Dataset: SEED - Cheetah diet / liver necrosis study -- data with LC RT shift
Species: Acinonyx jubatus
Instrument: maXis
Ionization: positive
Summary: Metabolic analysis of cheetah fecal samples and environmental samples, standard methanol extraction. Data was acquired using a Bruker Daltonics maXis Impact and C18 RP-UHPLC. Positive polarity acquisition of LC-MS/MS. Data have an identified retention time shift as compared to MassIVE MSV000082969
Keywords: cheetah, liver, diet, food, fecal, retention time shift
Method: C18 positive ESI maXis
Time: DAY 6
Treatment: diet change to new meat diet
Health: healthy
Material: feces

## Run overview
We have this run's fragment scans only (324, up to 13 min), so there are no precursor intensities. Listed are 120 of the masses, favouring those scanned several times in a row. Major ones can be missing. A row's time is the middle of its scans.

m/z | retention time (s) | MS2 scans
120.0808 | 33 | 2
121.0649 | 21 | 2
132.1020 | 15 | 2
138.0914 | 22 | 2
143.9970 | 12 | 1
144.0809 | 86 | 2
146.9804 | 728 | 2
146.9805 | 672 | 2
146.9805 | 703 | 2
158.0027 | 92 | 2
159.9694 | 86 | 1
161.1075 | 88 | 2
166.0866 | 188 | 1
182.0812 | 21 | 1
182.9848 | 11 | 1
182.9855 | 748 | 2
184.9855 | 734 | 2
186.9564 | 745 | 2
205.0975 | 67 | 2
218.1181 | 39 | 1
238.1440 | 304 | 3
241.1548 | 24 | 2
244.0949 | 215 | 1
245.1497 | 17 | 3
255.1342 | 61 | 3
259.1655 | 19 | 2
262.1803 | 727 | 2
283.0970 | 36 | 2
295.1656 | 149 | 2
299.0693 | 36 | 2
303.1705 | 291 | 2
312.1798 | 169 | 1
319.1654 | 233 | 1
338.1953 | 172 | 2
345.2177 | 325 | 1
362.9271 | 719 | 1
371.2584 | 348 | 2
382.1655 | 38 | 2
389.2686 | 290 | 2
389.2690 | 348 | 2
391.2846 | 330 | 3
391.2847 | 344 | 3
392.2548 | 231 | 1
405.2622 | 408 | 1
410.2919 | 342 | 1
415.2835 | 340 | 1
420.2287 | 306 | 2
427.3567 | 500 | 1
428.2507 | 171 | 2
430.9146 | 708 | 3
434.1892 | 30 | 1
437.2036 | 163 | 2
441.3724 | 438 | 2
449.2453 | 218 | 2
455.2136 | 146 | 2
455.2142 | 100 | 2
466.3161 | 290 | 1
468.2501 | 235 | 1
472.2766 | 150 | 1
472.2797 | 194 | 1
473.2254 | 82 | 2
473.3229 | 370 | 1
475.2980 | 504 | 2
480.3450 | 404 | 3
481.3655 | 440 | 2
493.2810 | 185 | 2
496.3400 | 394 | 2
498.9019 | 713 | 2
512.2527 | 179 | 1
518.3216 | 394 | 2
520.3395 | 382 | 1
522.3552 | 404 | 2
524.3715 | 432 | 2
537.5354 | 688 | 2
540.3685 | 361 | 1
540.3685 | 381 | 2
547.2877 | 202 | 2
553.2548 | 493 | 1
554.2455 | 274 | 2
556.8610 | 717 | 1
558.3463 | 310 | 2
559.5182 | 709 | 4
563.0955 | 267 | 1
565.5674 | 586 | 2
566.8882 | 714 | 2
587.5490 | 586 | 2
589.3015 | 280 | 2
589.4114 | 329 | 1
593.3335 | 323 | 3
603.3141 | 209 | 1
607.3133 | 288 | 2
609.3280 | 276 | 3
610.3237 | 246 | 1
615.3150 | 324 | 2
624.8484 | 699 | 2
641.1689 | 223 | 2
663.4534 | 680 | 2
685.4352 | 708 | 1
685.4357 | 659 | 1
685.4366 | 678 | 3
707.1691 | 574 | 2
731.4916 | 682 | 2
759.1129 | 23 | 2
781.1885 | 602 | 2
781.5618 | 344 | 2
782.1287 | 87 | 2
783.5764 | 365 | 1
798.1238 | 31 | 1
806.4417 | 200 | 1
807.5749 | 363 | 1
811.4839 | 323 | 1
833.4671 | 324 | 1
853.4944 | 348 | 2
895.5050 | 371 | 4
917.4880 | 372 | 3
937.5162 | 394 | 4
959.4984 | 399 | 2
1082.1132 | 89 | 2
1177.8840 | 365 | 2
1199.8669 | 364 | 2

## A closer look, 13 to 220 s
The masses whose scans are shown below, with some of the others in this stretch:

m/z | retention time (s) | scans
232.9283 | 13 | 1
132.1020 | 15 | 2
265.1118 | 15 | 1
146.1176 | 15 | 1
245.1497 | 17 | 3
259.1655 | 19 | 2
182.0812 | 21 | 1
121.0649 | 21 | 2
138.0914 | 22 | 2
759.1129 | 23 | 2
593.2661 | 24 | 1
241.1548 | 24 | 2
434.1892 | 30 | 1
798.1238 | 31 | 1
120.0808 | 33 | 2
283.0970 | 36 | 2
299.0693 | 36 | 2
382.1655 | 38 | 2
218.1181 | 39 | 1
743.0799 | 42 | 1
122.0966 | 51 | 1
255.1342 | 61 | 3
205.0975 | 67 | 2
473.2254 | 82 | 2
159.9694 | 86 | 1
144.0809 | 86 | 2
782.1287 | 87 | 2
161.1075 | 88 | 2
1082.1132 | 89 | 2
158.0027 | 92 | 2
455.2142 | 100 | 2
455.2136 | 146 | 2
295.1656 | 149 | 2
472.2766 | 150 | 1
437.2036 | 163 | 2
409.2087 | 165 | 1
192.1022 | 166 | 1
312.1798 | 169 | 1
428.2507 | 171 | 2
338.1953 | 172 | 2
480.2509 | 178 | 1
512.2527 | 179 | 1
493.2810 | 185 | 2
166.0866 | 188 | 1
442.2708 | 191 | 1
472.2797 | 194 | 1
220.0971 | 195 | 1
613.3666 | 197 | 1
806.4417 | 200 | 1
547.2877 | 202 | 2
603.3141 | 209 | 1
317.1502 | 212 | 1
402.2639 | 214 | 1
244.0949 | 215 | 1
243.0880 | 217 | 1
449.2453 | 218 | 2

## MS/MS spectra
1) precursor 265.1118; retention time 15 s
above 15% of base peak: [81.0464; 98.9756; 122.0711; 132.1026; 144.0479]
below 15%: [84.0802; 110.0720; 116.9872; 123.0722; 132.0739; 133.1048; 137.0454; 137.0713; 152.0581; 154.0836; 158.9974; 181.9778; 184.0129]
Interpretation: Ion formula C12H17N4OS+; adduct and structure open. Estimated probability 0.99.
Peak assignments: 84.0802 C5H10N+ (C7H7N3OS lost) | 110.0720 C5H8N3+ (C7H9NOS lost) | 122.0711 C6H8N3+ (C6H9NOS lost) | 137.0454 C5H5N4O+ (C7H12S lost) | 137.0713 C7H9N2O+ (C5H8N2S lost) | 144.0479 C6H10NOS+ (C6H7N3 lost)

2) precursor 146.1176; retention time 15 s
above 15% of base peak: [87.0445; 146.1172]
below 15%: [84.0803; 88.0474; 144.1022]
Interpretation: Ion formula C7H16NO2+; adduct and structure open. Estimated probability 1.00.
Peak assignments: 84.0803 C5H10N+ (C2H6O2 lost) | 87.0445 C4H7O2+ (C3H9N lost) | 146.1172 C7H16NO2+ (precursor)

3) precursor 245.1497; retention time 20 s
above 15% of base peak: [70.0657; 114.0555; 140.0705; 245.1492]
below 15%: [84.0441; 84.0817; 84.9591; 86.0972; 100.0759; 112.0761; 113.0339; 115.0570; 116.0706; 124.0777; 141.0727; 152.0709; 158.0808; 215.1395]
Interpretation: Likely formula C11H21N2O4 ([M]+, ion C11H21N2O4+). Estimated probability 0.91. Class: Carboxylic acids and derivatives.
Chance of each structure for C11H21N2O4 [M]+: C[N+](C)(C)C(CO)C(=O)N1CCCC1C(=O)O (in silico) 0.18 | something else 0.82
Peak assignments: 70.0657 C4H8N+ (C7H13NO4 lost) | 84.0441 C4H6NO+ (C7H15NO3 lost) | 84.0817 C5H10N+ (C6H11NO4 lost) | 86.0972 C5H12N+ (C6H9NO4 lost) | 100.0759 C5H10NO+ (C6H11NO3 lost) | 112.0761 C6H10NO+ (C5H11NO3 lost) | 113.0339 C4H5N2O2+ (C7H16O2 lost) | 114.0555 C5H8NO2+ (C6H13NO2 lost) | 116.0706 C5H10NO2+ (C6H11NO2 lost) | 140.0705 C7H10NO2+ (C4H11NO2 lost) | 152.0709 C8H10NO2+ | 158.0808 C7H12NO3+ (C4H9NO lost) | 215.1395 C10H19N2O3+ (CH2O lost) | 245.1492 C11H21N2O4+ (precursor)

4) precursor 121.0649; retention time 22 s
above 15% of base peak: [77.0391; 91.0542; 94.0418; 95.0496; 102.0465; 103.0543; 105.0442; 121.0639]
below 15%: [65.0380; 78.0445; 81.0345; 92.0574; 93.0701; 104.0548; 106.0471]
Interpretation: Ion formula C8H9O+; adduct and structure open. Estimated probability 1.00.
Peak assignments: 65.0380 C5H5+ (C3H4O lost) | 77.0391 C6H5+ (C2H4O lost) | 81.0345 C5H5O+ (C3H4 lost) | 91.0542 C7H7+ (CH2O lost) | 93.0701 C7H9+ (CO lost) | 94.0418 C6H6O+• | 95.0496 C6H7O+ (C2H2 lost) | 102.0465 C8H6+• | 103.0543 C8H7+ (H2O lost) | 121.0639 C8H9O+ (precursor)

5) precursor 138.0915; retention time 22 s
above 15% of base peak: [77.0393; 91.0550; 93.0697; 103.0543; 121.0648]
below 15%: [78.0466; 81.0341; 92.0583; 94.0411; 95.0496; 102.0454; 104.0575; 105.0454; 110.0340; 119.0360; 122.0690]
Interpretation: C8H11NO, seen as [M+H]+. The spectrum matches Tyramine, NCCc1ccc(O)cc1 (MSI level 2).
Peak assignments: 77.0393 C6H5+ phenyl | 91.0550 C7H7+ benzyl/tropylium | 93.0697 C7H9+ (CH3NO lost) | 95.0496 C6H7O+ (C2H5N lost) | 103.0543 C8H7+ (H2O + NH3 lost) | 121.0648 C8H9O+ (NH3 lost)

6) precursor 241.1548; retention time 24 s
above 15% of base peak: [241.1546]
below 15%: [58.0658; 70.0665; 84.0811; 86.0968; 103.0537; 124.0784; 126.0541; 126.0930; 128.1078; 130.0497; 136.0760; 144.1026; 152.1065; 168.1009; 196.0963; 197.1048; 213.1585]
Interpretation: Ion formula C12H21N2O3+; adduct and structure open. Estimated probability 0.95.
Peak assignments: 58.0658 C3H8N+ (C9H13NO3 lost) | 84.0811 C5H10N+ (C7H11NO3 lost) | 86.0968 C5H12N+ (C7H9NO3 lost) | 103.0537 C8H7+ | 126.0541 C6H8NO2+ (C6H13NO lost) | 128.1078 C7H14NO+ (C5H7NO2 lost) | 130.0497 C5H8NO3+ (C7H13N lost) | 136.0760 C8H10NO+ (C4H11NO2 lost) | 144.1026 C7H14NO2+ (C5H7NO lost) | 152.1065 C9H14NO+ (C3H7NO2 lost) | 196.0963 C10H14NO3+ (C2H7N lost) | 197.1048 C10H15NO3+• | 241.1546 C12H21N2O3+ (precursor)

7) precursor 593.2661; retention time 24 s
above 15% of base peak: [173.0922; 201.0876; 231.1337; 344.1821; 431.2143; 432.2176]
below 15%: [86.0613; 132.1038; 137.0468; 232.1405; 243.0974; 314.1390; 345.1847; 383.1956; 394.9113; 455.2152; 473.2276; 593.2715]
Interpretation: Likely formula C24H40N4O13 ([M+H]+, ion C24H41N4O13+). Estimated probability 0.93. Class: Carboxylic acids and derivatives.
Chance of each structure for C24H40N4O13 [M+H]+: CC(C)C(NC(=O)C1CC(O)CN1C(=O)C1CC(O)CN1C(=O)C(N)COC1OC(CO)C(O)C(O)C1O)C(=O)O (in silico) 0.14 | something else 0.86
Peak assignments: 137.0468 C5H5N4O+ | 173.0922 C7H13N2O3+ | 201.0876 C8H13N2O4+ | 231.1337 C10H19N2O4+ | 243.0974 C10H15N2O5+ | 314.1390 C18H20NO4+ | 344.1821 C15H26N3O6+ | 383.1956 C22H27N2O4+ | 431.2143 C18H31N4O8+ (C6H10O5 lost) | 473.2276 C22H35NO10+• | 593.2715 C24H41N4O13+ (precursor)

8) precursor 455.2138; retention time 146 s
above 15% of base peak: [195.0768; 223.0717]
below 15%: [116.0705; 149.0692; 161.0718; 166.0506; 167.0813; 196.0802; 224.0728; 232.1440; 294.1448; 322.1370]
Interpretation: Tentative composition C20H31N4O8+. Another ion of the same compound would help confirm this. Estimated probability 0.55.
Peak assignments: 116.0705 C5H10NO2+ | 195.0768 C9H11N2O3+ | 223.0717 C10H11N2O4+ | 232.1440 C13H18N3O+ | 294.1448 C14H20N3O4+ (C6H11NO4 lost)

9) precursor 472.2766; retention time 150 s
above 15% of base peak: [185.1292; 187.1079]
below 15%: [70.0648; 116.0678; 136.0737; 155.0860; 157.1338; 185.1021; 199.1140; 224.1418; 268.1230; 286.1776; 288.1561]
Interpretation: Likely formula C21H37N5O7 ([M+H]+, ion C21H38N5O7+). Estimated probability 0.88. Class: Polypeptides. A better scan would help confirm this.
Peak assignments: 70.0648 C4H8N+ | 155.0860 C12H11+ | 157.1338 C8H17N2O+ | 185.1292 C9H17N2O2+ | 187.1079 C8H15N2O3+ | 288.1561 C12H22N3O5+ (C9H16N2O2 lost)

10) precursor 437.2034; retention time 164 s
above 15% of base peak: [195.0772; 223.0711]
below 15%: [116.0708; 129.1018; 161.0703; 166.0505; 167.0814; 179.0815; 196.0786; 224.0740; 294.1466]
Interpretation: Tentative composition C20H29N4O7+. Estimated probability 0.58.
Peak assignments: 116.0708 C5H10NO2+ | 167.0814 C8H11N2O2+ | 195.0772 C9H11N2O3+ | 223.0711 C10H11N2O4+

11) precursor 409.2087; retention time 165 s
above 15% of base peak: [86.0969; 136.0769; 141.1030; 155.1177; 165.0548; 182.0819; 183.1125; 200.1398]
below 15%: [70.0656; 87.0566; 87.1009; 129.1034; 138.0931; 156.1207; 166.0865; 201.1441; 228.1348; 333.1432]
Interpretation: [M+H]+ of C19H28N4O6; a weak lead is Asn-Leu-Tyr, CC(C)CC(NC(=O)C(N)CC(N)=O)C(=O)NC(Cc1ccc(O)cc1)C(=O)O or something close to it. Estimated probability 0.52. Class: Polypeptides.
Chance of each structure for C19H28N4O6 [M+H]+: Asn-Leu-Tyr, CC(C)CC(NC(=O)C(N)CC(N)=O)C(=O)NC(Cc1ccc(O)cc1)C(=O)O 0.42 | Asn-Ile-Tyr, CCC(C)C(NC(=O)C(N)CC(N)=O)C(=O)NC(Cc1ccc(O)cc1)C(=O)O 0.10 | something else 0.48
Peak assignments: 70.0656 C4H8N+ | 86.0969 C5H12N+ | 141.1030 C7H13N2O+ | 155.1177 C8H15N2O+ | 165.0548 C9H9O3+ | 166.0865 C9H12NO2+ | 182.0819 C9H12NO3+ | 183.1125 C9H15N2O2+ | 200.1398 C9H18N3O2+ | 228.1348 C10H18N3O3+ (C9H11NO3 lost)

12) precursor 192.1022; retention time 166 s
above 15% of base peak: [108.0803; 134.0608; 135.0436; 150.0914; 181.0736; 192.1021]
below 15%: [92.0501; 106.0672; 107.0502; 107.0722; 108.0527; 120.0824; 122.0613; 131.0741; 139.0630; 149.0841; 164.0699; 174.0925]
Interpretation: Ion formula C11H14NO2+; adduct and structure open. A better scan would help confirm this. Estimated probability 0.97.
Peak assignments: 92.0501 C6H6N+ (C5H8O2 lost) | 107.0502 C7H7O+ (C4H7NO lost) | 107.0722 C7H9N+• | 108.0803 C7H10N+ (C4H4O2 lost) | 134.0608 C8H8NO+ (C3H6O lost) | 135.0436 C8H7O2+ (C3H7N lost) | 149.0841 C9H11NO+• | 150.0914 C9H12NO+ (C2H2O lost) | 164.0699 C9H10NO2+ (C2H4 lost) | 174.0925 C11H12NO+ (H2O lost) | 192.1021 C11H14NO2+ (precursor)

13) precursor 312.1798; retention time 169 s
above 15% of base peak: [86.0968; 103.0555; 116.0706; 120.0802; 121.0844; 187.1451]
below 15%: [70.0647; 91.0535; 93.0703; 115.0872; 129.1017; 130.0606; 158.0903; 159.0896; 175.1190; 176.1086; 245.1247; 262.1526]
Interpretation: By mass alone: 116.0706 C5H10NO2+, 115.0872 C5H11N2O+, 93.0703 C7H9+, 86.0968 C5H12N+, 70.0647 C4H8N+.

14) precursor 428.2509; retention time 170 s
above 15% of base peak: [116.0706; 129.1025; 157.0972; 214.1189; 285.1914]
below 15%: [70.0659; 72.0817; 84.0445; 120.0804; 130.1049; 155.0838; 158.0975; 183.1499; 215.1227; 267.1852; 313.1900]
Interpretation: [M+H]+ of C19H33N5O6; a weak lead is CC(C)C(NC(=O)CN)C(=O)NCC(=O)NC(C(=O)N1CCCC1C(=O)O)C(C)C or something close to it. Estimated probability 0.61.
Peak assignments: 72.0817 C4H10N+ | 116.0706 C5H10NO2+ | 120.0804 C8H10N+ | 129.1025 C6H13N2O+ | 157.0972 C7H13N2O2+ | 158.0975 C11H12N+ | 183.1499 C10H19N2O+ | 214.1189 C9H16N3O3+ | 267.1852 C18H23N2+

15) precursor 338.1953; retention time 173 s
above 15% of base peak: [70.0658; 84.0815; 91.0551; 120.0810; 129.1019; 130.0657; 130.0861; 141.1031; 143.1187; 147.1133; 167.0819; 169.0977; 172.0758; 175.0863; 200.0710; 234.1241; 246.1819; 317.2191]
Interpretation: By mass alone: 147.1133 C6H15N2O2+, 130.0861 C6H12NO2+, 130.0657 C9H8N+, 129.1019 C6H13N2O+, 120.0810 C8H10N+.

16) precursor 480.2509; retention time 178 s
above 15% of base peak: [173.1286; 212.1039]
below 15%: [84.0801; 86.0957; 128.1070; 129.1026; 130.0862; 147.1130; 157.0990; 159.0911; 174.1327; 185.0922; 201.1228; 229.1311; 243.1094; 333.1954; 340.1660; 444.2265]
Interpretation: By mass alone: 173.1286 C8H17N2O2+, 147.1130 C6H15N2O2+, 130.0862 C6H12NO2+, 129.1026 C6H13N2O+, 128.1070 C7H14NO+.

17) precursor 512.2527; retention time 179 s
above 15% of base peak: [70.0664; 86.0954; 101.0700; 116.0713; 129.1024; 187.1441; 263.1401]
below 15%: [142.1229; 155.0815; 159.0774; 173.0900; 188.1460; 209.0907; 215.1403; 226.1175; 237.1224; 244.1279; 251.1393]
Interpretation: By mass alone: 155.0815 C7H11N2O2+, 142.1229 C8H16NO+, 129.1024 C6H13N2O+.

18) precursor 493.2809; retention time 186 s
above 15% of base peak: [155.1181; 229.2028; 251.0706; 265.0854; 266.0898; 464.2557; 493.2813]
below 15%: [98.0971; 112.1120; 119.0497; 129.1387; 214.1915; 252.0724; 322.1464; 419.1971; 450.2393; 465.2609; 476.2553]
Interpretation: [M+H]+ of C28H36N4O4; a weak lead is O=C1C2c3cc(ccc3OC2c2ccc(O)cc2)C2CC(O)=NCCCN1CCCCNCCCN2 or something close to it. Estimated probability 0.51.
Chance of each structure for C28H36N4O4 [M+H]+: O=C1C2c3cc(ccc3OC2c2ccc(O)cc2)C2CC(O)=NCCCN1CCCCNCCCN2 0.35 | O=C1CC2NCCCNCCCCN(CCCN1)C(=O)C=Cc1ccc(O)c(c1)Oc1ccc2cc1 0.12 | O=C1CC2NCCCNCCCCN(CCCN1)C(=O)C1c3c(cccc32)OC1c1ccc(O)cc1 0.11 | O=C1CC2NCCCCNCCCN(CCCN1)C(=O)C1c3cc2ccc3OC1c1ccc(O)cc1 0.06 | something else 0.36
Peak assignments: 98.0971 C6H12N+ | 112.1120 C7H14N+ | 119.0497 C8H7O+ | 129.1387 C7H17N2+ | 155.1181 C8H15N2O+ | 214.1915 C11H24N3O+ | 229.2028 C11H25N4O+ | 251.0706 C16H11O3+ | 265.0854 C17H13O3+ | 419.1971 C25H27N2O4+ (C3H10N2 lost) | 450.2393 C26H32N3O4+ (C2H5N lost) | 464.2557 C27H34N3O4+ (CH3N lost) | 476.2553 C28H34N3O4+ (NH3 lost) | 493.2813 C28H37N4O4+ (precursor)

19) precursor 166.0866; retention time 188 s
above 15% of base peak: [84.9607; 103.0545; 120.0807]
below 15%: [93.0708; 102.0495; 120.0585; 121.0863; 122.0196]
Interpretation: [M+H]+ of C9H11NO2; probably Phenylalanine, NC(Cc1ccccc1)C(=O)O or a near isomer. Estimated probability 0.72. Class: Carboxylic acids and derivatives.
Chance of each structure for C9H11NO2 [M+H]+: Phenylalanine, NC(Cc1ccccc1)C(=O)O 0.46 | something else 0.54
Peak assignments: 93.0708 C7H9+ (C2H3NO2 lost) | 103.0545 C8H7+ (CH5NO2 lost) | 120.0807 C8H10N+ (CH2O2 lost)

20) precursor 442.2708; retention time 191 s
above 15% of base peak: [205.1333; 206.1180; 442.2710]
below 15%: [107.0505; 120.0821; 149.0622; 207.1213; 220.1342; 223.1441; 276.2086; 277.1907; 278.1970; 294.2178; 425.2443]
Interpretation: Likely formula C25H35N3O4 ([M+H]+, ion C25H36N3O4+). Estimated probability 0.87. Class: Phenols.
Chance of each structure for C25H35N3O4 [M+H]+: NCCCCN(CCCNC(=O)CCc1ccc(O)cc1)C(=O)CCc1ccc(O)cc1 (in silico) 0.11 | O=C(CCc1ccc(O)cc1)NCCCCNCCCNC(=O)CCc1ccc(O)cc1 (in silico) 0.05 | something else 0.84
Peak assignments: 205.1333 C12H17N2O+ | 206.1180 C12H16NO2+ | 220.1342 C13H18NO2+ | 223.1441 C12H19N2O2+ | 276.2086 C18H28O2+• | 277.1907 C16H25N2O2+ (C9H11NO2 lost) | 294.2178 C16H28N3O2+ (C9H8O2 lost) | 425.2443 C25H33N2O4+ (NH3 lost) | 442.2710 C25H36N3O4+ (precursor)

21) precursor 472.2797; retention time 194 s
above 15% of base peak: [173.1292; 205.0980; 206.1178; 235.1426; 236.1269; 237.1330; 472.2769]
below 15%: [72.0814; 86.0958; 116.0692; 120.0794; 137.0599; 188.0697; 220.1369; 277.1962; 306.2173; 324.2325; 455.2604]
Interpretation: Likely formula C26H37N3O5 ([M+H]+, ion C26H38N3O5+). Estimated probability 0.85. Class: Phenols.
Peak assignments: 72.0814 C4H10N+ | 86.0958 C5H12N+ | 137.0599 C8H9O2+ | 173.1292 C8H17N2O2+ | 205.0980 C11H13N2O2+ | 206.1178 C12H16NO2+ | 277.1962 C21H25+ (C5H13N3O5 lost) | 306.2173 C17H28N3O2+ (C9H10O3 lost) | 324.2325 C22H30NO+ (C4H8N2O4 lost) | 472.2769 C26H38N3O5+ (precursor)

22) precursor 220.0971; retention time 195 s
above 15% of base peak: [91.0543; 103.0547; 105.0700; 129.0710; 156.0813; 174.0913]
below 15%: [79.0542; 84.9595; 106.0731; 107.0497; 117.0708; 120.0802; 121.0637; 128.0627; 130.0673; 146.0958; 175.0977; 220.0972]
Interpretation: Ion formula C12H14NO3+; adduct and structure open. Estimated probability 0.99. Class: Carboxylic acids and derivatives. Possibly formed in the source.
Peak assignments: 79.0542 C6H7+ (C6H7NO3 lost) | 91.0543 C7H7+ (C5H7NO3 lost) | 103.0547 C8H7+ (C4H7NO3 lost) | 105.0700 C8H9+ (C4H5NO3 lost) | 107.0497 C7H7O+ (C5H7NO2 lost) | 117.0708 C9H9+ (C3H5NO3 lost) | 120.0802 C8H10N+ (C4H4O3 lost) | 128.0627 C10H8+• | 129.0710 C10H9+ (C2H5NO3 lost) | 146.0958 C10H12N+ (C2H2O3 lost) | 156.0813 C11H10N+ (CH2O2 + H2O lost) | 174.0913 C11H12NO+ (CH2O2 lost) | 220.0972 C12H14NO3+ (precursor)

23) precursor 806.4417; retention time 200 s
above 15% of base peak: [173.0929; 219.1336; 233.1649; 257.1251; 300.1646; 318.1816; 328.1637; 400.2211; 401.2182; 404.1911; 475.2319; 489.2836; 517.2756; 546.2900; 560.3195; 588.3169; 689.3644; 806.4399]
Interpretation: Tentative composition C37H60N9O11+. Estimated probability 0.71.
Peak assignments: 173.0929 C7H13N2O3+ | 219.1336 C9H19N2O4+ | 233.1649 C14H21N2O+ | 318.1816 C17H24N3O3+ | 328.1637 C14H18N9O+ | 400.2211 C18H26N9O2+ | 404.1911 C18H30NO9+ | 517.2756 C24H41N2O10+ | 806.4399 C37H60N9O11+ (precursor)

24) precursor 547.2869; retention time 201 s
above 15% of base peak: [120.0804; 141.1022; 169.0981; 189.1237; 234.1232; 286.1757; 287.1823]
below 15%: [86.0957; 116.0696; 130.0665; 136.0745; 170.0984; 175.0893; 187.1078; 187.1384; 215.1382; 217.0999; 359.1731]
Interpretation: Likely formula C26H38N6O7 ([M+H]+, ion C26H39N6O7+). Estimated probability 0.96. Class: Polypeptides.
Chance of each structure for C26H38N6O7 [M+H]+: CC(NC(=O)C1CCCN1C(=O)C(Cc1ccccc1)NC(=O)C(N)CC(N)=O)C(=O)NC(C(=O)O)C(C)C (in silico) 0.23 | something else 0.77
Peak assignments: 86.0957 C5H12N+ | 120.0804 C8H10N+ | 141.1022 C7H13N2O+ | 169.0981 C8H13N2O2+ | 187.1078 C8H15N2O3+ | 189.1237 C8H17N2O3+ | 234.1232 C12H16N3O2+ | 286.1757 C13H24N3O4+ | 287.1823 C11H23N6O3+

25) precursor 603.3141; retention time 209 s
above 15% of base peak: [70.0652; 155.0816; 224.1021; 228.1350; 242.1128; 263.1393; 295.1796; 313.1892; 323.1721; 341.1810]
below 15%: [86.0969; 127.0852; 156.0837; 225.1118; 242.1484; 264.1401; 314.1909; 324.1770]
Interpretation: Likely formula C29H42N6O8 ([M+H]+, ion C29H43N6O8+). Estimated probability 0.91. Class: Polypeptides.
Chance of each structure for C29H42N6O8 [M+H]+: CC(C)C(NC(=O)C(CO)NC(=O)C1CCCN1C(=O)CN)C(=O)N1CCCC1C(=O)NC(Cc1ccccc1)C(=O)O (in silico) 0.18 | something else 0.82
Peak assignments: 70.0652 C4H8N+ | 86.0969 C5H12N+ | 155.0816 C7H11N2O2+ | 224.1021 C8H12N6O2+• | 225.1118 C12H17O4+ | 228.1350 C10H18N3O3+ | 242.1128 C8H14N6O3+• | 242.1484 C9H18N6O2+• | 263.1393 C14H19N2O3+ | 295.1796 C17H21N5+• | 323.1721 C15H23N4O4+

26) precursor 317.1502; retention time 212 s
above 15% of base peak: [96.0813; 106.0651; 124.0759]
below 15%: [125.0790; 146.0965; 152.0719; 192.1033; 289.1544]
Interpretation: Likely formula C17H20N2O4 ([M+H]+, ion C17H21N2O4+). Estimated probability 0.92. Class: Carboxylic acids and derivatives.
Peak assignments: 96.0813 C6H10N+ | 106.0651 C7H8N+ | 124.0759 C7H10NO+ (C10H11NO3 lost) | 146.0965 C10H12N+ (C7H9NO4 lost) | 289.1544 C16H21N2O3+ (CO lost)

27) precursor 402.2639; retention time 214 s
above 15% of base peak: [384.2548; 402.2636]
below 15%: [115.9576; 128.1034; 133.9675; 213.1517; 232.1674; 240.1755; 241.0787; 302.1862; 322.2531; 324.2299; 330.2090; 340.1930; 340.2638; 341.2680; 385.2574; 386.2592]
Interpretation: Tentative composition C24H36NO4+. A better scan would help confirm this. Estimated probability 0.80.
Chance of each structure for C24H35NO4 [M+H]+: Aspochalasin M, CC1=CC2C=C(C)C(C)C3C(CC(C)C)NC(=O)C23C(=O)CCC(O)C(=O)CC1 0.09 | Aspochalasin P, CC1=CC2C=C(C)C(C)C3C(CC(C)C)NC(=O)C23C(=O)CCC(=O)C(O)CC1 0.06 | Aspochalasin D, CC1=CC2C=C(C)C(C)C3C(CC(C)C)N=C(O)C23C(=O)C=CC(O)C(O)CC1 0.06 | something else 0.79
Peak assignments: 240.1755 C17H22N+ (C7H14O4 lost) | 322.2531 C23H32N+ (CH4O4 lost) | 340.2638 C23H34NO+ (CH2O3 lost) | 384.2548 C24H34NO3+ (H2O lost) | 402.2636 C24H36NO4+ (precursor)

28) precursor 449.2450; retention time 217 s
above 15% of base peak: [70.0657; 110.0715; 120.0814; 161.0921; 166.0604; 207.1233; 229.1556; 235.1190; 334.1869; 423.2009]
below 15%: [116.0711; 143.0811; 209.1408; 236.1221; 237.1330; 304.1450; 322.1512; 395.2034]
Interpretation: Reads as magnesium adduct ion (MgC17H37N4O8+). Estimated probability 0.81.

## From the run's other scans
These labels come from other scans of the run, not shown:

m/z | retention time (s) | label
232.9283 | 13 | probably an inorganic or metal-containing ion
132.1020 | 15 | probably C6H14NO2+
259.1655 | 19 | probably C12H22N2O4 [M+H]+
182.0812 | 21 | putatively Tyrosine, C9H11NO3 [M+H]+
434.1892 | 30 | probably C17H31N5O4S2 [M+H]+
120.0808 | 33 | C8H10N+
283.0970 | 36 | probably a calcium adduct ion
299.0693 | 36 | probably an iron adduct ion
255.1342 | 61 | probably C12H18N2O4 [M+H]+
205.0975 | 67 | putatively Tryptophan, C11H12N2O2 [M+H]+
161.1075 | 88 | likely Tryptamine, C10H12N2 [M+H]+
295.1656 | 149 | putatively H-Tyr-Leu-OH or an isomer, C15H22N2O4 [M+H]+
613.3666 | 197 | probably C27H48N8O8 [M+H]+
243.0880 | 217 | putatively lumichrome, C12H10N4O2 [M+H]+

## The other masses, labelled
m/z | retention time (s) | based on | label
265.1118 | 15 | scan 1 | C12H17N4OS+
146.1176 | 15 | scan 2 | C7H16NO2+
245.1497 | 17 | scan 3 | probably C11H21N2O4 [M]+
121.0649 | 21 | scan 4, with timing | probably [M+H-NH3]+ of the molecule that gives 138.0914 (putatively Tyramine)
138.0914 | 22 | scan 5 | putatively Tyramine, C8H11NO [M+H]+
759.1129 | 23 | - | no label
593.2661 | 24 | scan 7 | probably C24H40N4O13 [M+H]+
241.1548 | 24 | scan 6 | C12H21N2O3+
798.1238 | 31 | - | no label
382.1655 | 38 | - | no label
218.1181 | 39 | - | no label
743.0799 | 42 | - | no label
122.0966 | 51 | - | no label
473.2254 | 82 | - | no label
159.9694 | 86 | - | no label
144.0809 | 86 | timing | probably [M+H-NH3]+ of the molecule that gives 161.1075 (likely Tryptamine)
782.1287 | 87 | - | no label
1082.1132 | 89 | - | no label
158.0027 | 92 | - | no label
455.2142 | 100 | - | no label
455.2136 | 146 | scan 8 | tentatively C20H31N4O8+
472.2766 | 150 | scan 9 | probably C21H37N5O7 [M+H]+
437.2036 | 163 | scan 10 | tentatively C20H29N4O7+
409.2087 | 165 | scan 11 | tentatively Asn-Leu-Tyr or an isomer, C19H28N4O6 [M+H]+
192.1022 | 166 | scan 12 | probably C11H14NO2+
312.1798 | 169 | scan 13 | no label
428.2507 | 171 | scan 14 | tentatively CC(C)C(NC(=O)CN)C(=O)NCC(=O)NC(C(=O)N1CCCC1C(=O)O)C(C)C or an isomer, C19H33N5O6 [M+H]+
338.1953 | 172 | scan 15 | no label
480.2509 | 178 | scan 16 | no label
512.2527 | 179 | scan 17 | no label
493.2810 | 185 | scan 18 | tentatively O=C1C2c3cc(ccc3OC2c2ccc(O)cc2)C2CC(O)=NCCCN1CCCCNCCCN2 or an isomer, C28H36N4O4 [M+H]+
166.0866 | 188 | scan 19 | likely Phenylalanine or an isomer, C9H11NO2 [M+H]+
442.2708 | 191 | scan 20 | probably C25H35N3O4 [M+H]+
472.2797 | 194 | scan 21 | probably C26H37N3O5 [M+H]+
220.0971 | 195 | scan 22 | C12H14NO3+
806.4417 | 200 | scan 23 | tentatively C37H60N9O11+
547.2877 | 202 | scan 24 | probably C26H38N6O7 [M+H]+
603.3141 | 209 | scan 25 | probably C29H42N6O8 [M+H]+
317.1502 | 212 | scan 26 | probably C17H20N2O4 [M+H]+
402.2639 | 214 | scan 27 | tentatively C24H36NO4+
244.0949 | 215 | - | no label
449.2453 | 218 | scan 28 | probably a magnesium adduct ion

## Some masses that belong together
- At 22 s, 2 masses probably come from one molecule, putatively Tyramine (C8H11NO): 138.0914 [M+H]+ and 121.0649 [M+H-NH3]+.
- At 88 s, 2 masses probably come from one molecule, likely Tryptamine (C10H12N2): 161.1075 [M+H]+ and 144.0809 [M+H-NH3]+.